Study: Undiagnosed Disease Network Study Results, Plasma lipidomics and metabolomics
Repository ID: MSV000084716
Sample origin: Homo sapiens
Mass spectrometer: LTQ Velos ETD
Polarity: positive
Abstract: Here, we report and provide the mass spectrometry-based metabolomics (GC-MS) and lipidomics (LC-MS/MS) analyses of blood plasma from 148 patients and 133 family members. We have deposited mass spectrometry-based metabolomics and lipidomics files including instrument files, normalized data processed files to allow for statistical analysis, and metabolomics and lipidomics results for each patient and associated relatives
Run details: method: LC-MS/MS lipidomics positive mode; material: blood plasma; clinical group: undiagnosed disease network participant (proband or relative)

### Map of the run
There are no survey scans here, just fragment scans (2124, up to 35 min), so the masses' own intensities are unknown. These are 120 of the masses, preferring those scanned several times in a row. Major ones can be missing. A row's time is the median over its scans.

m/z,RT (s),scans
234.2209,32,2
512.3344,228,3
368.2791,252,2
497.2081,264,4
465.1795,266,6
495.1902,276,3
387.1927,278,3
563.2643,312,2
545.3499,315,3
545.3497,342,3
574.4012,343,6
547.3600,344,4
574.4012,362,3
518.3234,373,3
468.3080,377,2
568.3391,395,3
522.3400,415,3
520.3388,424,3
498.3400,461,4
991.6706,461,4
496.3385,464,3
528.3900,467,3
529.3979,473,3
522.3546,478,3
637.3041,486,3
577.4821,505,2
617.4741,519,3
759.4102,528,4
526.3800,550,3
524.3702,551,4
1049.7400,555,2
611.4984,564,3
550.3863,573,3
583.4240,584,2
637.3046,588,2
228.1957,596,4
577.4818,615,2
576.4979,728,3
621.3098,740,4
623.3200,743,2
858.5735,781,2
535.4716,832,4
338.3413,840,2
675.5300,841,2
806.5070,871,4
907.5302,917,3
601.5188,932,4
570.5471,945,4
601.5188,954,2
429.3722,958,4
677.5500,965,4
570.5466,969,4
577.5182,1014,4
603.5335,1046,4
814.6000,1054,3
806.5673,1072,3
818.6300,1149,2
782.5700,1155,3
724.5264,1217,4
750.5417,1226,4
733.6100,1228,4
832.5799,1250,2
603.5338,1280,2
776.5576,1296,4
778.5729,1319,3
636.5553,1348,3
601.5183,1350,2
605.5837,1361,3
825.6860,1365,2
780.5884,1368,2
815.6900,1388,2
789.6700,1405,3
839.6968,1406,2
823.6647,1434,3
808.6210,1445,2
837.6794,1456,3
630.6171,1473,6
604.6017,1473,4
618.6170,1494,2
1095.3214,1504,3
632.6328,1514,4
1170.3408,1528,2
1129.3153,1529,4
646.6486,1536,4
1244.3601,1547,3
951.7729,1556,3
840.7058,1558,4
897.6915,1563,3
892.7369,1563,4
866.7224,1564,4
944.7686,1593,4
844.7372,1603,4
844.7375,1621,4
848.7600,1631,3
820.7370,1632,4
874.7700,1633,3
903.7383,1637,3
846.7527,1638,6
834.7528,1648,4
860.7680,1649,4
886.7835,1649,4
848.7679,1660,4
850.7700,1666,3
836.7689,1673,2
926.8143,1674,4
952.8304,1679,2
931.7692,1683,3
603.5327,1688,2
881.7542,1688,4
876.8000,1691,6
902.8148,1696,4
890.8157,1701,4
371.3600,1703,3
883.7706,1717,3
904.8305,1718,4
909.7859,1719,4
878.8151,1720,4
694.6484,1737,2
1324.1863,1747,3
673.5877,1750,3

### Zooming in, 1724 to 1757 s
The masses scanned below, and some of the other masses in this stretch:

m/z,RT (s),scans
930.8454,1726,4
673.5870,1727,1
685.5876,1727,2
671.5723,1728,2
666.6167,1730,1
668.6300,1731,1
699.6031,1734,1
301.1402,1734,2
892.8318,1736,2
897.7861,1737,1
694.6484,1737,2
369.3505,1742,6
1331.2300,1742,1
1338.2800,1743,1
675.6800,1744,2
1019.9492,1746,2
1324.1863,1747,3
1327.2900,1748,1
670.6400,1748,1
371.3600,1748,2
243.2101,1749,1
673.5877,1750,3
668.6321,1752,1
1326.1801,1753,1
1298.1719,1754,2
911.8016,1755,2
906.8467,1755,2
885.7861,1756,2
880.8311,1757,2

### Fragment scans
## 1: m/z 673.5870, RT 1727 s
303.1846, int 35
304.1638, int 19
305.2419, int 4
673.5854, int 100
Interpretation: Tentative composition C45H78NaO2+. This scan alone may not settle the call.

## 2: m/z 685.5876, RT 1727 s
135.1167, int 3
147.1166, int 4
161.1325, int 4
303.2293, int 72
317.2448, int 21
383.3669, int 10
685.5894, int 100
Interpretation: [M+Na]+ of C46H78O2; a weak lead is SE 28:1/18:2, CCCCCC=CCC=CCCCCCCCC(=O)OC1CCC2(C)C(=CCC3C2CCC2(C)C(C(C)CCC(C)C(C)C)CCC32)C1 or something close to it. (p = 0.53). Class: Steroids and steroid derivatives.
Peak formulas, by exact mass:
  135.1167 = C10H15+
  147.1166 = C11H15+
  161.1325 = C12H17+
  303.2293 = C18H32NaO2+
  317.2448 = C19H34NaO2+
  383.3669 = C28H47+
  685.5894 = precursor

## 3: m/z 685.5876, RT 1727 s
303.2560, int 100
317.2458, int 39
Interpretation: Composition C46H78NaO2+; not identified further. This scan alone may not settle the call. Much of the strong signal is not assigned to this ion.

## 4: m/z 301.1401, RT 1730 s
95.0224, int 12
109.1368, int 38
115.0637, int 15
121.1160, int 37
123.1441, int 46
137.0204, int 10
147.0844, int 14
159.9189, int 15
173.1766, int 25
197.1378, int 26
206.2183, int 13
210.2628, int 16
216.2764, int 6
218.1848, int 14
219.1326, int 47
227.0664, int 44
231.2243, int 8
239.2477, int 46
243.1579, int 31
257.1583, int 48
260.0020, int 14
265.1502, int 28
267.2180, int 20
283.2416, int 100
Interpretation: Tentative composition C16H22NaO4+. This scan alone may not settle the call.

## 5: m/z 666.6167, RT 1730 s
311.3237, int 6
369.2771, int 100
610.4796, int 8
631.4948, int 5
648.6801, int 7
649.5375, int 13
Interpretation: Tentatively the lipid CE 18:2 (C45H76O2, [M+NH4]+). This scan alone may not settle the call. (p = 0.54).
Peak formulas, by exact mass:
  369.2771 = C25H37O2+

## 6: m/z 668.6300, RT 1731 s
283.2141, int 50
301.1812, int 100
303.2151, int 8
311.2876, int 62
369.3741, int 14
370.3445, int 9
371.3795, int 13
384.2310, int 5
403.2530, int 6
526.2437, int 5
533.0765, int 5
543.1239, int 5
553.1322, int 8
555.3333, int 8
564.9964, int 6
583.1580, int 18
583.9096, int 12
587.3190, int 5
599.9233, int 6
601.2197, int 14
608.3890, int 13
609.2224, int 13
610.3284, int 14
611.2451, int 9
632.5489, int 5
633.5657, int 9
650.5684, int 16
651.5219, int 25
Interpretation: Tentative composition C45H82NO2+. This scan alone may not settle the call.

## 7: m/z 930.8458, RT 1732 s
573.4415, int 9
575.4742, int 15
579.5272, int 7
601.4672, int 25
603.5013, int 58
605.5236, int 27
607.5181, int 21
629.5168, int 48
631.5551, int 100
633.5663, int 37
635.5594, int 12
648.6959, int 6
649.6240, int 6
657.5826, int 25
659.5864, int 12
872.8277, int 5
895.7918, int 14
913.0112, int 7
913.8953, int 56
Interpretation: Composition C59H112NO6+; not identified further.

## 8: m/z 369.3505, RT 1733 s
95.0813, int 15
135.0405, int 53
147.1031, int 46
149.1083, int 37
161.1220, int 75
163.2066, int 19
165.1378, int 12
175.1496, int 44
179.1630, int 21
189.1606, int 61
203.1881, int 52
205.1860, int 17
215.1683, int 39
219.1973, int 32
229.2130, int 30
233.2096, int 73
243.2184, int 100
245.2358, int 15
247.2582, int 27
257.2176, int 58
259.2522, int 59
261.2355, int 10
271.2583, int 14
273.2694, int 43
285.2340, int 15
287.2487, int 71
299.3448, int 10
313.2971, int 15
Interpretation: Composition C27H45+; not identified further. This scan alone may not settle the call. Much of the strong signal is not assigned to this ion.

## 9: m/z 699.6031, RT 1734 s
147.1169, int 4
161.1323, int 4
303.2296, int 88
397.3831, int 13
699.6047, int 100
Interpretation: Likely SE 29:1/18:2, CCCCCC=CCC=CCCCCCCCC(=O)OC1CCC2(C)C(=CCC3C2CCC2(C)C(C(C)CCC(CC)C(C)C)CCC32)C1 or a close isomer (C47H80O2, [M+Na]+). (p = 0.79). Class: Steroids and steroid derivatives.
Peak formulas, by exact mass:
  147.1169 = C11H15+
  161.1323 = C12H17+
  303.2296 = C18H32NaO2+
  397.3831 = C29H49+
  699.6047 = precursor

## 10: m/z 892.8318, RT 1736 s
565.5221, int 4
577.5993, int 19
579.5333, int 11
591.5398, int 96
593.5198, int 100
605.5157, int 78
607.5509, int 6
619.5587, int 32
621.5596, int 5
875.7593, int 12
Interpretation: Composition C56H110NO6+; not identified further. This scan alone may not settle the call.

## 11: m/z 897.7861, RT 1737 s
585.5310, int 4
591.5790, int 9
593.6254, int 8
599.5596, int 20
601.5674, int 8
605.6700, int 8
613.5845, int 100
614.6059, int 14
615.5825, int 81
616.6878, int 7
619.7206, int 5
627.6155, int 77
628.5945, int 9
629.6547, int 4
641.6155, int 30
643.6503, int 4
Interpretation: Tentative composition C56H106NaO6+. This scan alone may not settle the call.

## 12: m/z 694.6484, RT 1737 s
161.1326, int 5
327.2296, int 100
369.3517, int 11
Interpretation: Appears at about the same time as scan 9, and the two masses fit one molecule, C47H80O2, as [M+Na]+ there and [M+NH4]+ here. That would make the ion C47H84NO2+.

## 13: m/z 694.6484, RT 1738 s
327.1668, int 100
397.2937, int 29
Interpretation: Elutes with scan 9, and together they fit one molecule, C47H80O2, as [M+Na]+ there and [M+NH4]+ here. The ion is then C47H84NO2+.

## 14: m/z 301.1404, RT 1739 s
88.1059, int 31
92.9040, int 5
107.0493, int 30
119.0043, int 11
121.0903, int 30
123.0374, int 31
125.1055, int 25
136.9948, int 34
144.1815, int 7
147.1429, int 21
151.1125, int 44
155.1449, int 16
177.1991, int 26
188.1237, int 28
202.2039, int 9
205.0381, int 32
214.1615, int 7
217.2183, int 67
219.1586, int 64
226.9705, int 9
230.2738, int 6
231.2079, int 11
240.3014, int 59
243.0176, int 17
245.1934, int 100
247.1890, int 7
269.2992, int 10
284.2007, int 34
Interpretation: Tentative composition C16H22NaO4+. This scan alone may not settle the call.

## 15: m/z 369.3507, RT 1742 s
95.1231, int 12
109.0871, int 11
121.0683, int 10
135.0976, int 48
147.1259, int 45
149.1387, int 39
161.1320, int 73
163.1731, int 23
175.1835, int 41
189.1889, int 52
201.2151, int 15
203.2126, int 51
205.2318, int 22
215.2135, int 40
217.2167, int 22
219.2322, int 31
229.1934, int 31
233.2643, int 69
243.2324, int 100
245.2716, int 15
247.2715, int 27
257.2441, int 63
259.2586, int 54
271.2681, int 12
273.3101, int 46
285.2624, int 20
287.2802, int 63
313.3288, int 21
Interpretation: Tentative composition C27H45+. This scan alone may not settle the call. Much of the strong signal is not assigned to this ion.

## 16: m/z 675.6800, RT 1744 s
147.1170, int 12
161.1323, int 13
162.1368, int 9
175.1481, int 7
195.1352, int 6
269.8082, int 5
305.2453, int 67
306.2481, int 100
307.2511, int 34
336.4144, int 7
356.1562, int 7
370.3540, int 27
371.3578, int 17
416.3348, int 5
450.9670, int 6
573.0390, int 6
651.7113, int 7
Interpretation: Small ions: 161.1323 C12H17+, 147.1170 C11H15+.

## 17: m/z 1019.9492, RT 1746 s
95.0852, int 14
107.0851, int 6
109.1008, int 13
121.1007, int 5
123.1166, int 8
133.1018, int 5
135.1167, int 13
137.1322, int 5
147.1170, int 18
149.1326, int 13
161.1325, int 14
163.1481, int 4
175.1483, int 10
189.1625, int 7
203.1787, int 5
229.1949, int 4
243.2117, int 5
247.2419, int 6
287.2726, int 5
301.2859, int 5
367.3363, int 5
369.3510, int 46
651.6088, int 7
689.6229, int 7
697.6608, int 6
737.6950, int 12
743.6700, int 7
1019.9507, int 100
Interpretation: C72H123O2+; most likely C72H122O2 as [M+H]+. No structure assigned. This scan alone may not settle the call. (p = 0.70).
Chance of each structure for C72H122O2 [M+H]+:
  CC(C)CCCC(C)C1CCC2C3CC=C4CC(CCCCCCCCC=CCCCCCCCC(=O)OC5CCC6(C)C(=CCC7C6CCC6(C)C(C(C)CCCC(C)C)CCC76)C5)CCC4(C)C3CCC12C (0.25)
  not listed (0.75)
Peak formulas, by exact mass:
  95.0852 = C7H11+
  107.0851 = C8H11+
  109.1008 = C8H13+
  121.1007 = C9H13+
  123.1166 = C9H15+
  133.1018 = C10H13+
  135.1167 = C10H15+
  137.1322 = C10H17+
  147.1170 = C11H15+
  149.1326 = C11H17+
  161.1325 = C12H17+
  163.1481 = C12H19+
  175.1483 = C13H19+
  203.1787 = C15H23+
  229.1949 = C17H25+
  243.2117 = C18H27+
  247.2419 = C18H31+
  287.2726 = C21H35+
  367.3363 = C27H43+
  369.3510 = C27H45+
  651.6088 = C45H79O2+
  689.6229 = C48H81O2+
  737.6950 = C54H89+
  743.6700 = C52H87O2+
  1019.9507 = precursor

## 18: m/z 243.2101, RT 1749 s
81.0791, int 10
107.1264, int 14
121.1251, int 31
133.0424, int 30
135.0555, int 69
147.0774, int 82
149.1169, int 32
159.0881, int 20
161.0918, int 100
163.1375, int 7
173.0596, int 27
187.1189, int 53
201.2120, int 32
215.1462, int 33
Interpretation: Composition C18H27+; not identified further. This scan alone may not settle the call. Much of the strong signal is not assigned to this ion.

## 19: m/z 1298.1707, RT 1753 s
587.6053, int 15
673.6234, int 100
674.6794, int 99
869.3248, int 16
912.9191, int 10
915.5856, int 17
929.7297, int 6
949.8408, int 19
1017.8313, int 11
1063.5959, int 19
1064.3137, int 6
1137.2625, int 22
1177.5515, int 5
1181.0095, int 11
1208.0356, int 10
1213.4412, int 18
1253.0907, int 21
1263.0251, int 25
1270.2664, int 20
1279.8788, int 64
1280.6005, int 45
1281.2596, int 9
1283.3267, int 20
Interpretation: Tentative composition C90H153O4+. This ion alone may not settle the call.

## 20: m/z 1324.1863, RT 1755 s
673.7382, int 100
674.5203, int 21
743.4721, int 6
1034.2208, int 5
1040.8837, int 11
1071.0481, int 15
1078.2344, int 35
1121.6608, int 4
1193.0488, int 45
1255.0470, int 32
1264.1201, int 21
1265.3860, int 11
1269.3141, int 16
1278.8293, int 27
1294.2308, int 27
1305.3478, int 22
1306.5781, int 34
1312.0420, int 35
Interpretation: Composition C90H156NaO4+; not identified further. This ion alone may not settle the call. Much of the strong signal is not assigned to this ion.

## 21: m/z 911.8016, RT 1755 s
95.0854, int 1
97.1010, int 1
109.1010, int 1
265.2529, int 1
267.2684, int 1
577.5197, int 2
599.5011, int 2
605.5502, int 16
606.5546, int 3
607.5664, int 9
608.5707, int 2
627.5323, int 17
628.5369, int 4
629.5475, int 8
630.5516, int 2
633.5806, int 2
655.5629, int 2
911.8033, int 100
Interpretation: C57H108NaO6+; most likely C57H108O6 as [M+Na]+. No structure assigned. (p = 0.87). Class: Glycerolipids.
Peak formulas, by exact mass:
  95.0854 = C7H11+
  97.1010 = C7H13+
  109.1010 = C8H13+
  265.2529 = C18H33O+
  267.2684 = C18H35O+
  577.5197 = C37H69O4+
  599.5011 = C37H68NaO4+
  607.5664 = C39H75O4+
  627.5323 = C39H72NaO4+
  655.5629 = C41H76NaO4+
  911.8033 = precursor

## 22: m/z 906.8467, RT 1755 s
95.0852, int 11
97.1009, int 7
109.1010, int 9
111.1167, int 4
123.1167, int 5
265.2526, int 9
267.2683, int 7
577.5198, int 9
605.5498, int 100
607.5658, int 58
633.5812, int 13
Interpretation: Elutes with scan 21, and together they fit one molecule, C57H108O6, as [M+Na]+ there and [M+NH4]+ here. triacylglycerol; TG 54:1; C57H108O6; [M+NH4]+.
Peak formulas, by exact mass:
  95.0852 = C7H11+
  97.1009 = C7H13+
  109.1010 = C8H13+
  111.1167 = C8H15+
  123.1167 = C9H15+
  265.2526 = C18H33O+
  267.2683 = C18H35O+
  577.5198 = C37H69O4+
  605.5498 = C39H73O4+
  607.5658 = C39H75O4+
  633.5812 = C41H77O4+

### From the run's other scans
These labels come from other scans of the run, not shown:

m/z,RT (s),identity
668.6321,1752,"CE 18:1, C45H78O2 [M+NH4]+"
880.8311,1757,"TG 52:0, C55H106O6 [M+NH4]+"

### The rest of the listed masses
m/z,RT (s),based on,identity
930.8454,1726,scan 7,probably C59H112NO6+
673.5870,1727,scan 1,tentatively C45H78NaO2+
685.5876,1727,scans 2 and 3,"tentatively SE 28:1/18:2 or an isomer, C46H78O2 [M+Na]+"
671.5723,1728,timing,probably [M+Na]+ of the molecule that gives 666.6167 (tentatively CE 18:2)
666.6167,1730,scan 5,"tentatively CE 18:2, C45H76O2 [M+NH4]+"
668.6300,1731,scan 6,tentatively C45H82NO2+
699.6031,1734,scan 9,"likely SE 29:1/18:2 or an isomer, C47H80O2 [M+Na]+"
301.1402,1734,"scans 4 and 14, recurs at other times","tentatively C16H22NaO4+ (perhaps background, or a peak's tail)"
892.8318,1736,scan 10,probably C56H110NO6+
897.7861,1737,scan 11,tentatively C56H106NaO6+
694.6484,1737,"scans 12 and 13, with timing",probably [M+NH4]+ of the molecule that gives 699.6031 (likely SE 29:1/18:2 or an isomer)
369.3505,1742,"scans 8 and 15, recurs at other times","probably C27H45+ (the spectrum may be mixed) (perhaps background, or a peak's tail)"
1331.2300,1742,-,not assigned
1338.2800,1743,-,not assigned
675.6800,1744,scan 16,not assigned
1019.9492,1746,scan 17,probably C72H122O2 [M+H]+
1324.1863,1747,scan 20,probably C90H156NaO4+ (the spectrum may be mixed)
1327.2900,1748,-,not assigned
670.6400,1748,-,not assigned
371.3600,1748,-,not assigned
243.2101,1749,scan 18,probably C18H27+ (the spectrum may be mixed)
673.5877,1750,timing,probably [M+Na]+ of the molecule that gives 668.6321 (CE 18:1)
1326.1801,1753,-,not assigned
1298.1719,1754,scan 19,tentatively C90H153O4+
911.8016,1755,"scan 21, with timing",probably [M+Na]+ of the molecule that gives 906.8467 (TG 54:1)
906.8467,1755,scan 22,"TG 54:1, C57H108O6 [M+NH4]+"
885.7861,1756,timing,probably [M+Na]+ of the molecule that gives 880.8311 (TG 52:0)

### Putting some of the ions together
- At 1730 s, 2 masses probably come from one molecule, tentatively CE 18:2 (C45H76O2): 666.6167 [M+NH4]+ and 671.5723 [M+Na]+.
- At 1734 s, 2 masses probably come from one molecule, likely SE 29:1/18:2 or an isomer (C47H80O2): 699.6031 [M+Na]+ and 694.6484 [M+NH4]+.
- At 1752 s, 2 masses probably come from one molecule, CE 18:1 (C45H78O2): 668.6321 [M+NH4]+ and 673.5877 [M+Na]+.
- At 1755 s, 2 masses probably come from one molecule, TG 54:1 (C57H108O6): 906.8467 [M+NH4]+ and 911.8016 [M+Na]+.
- At 1757 s, 2 masses probably come from one molecule, TG 52:0 (C55H106O6): 880.8311 [M+NH4]+ and 885.7861 [M+Na]+.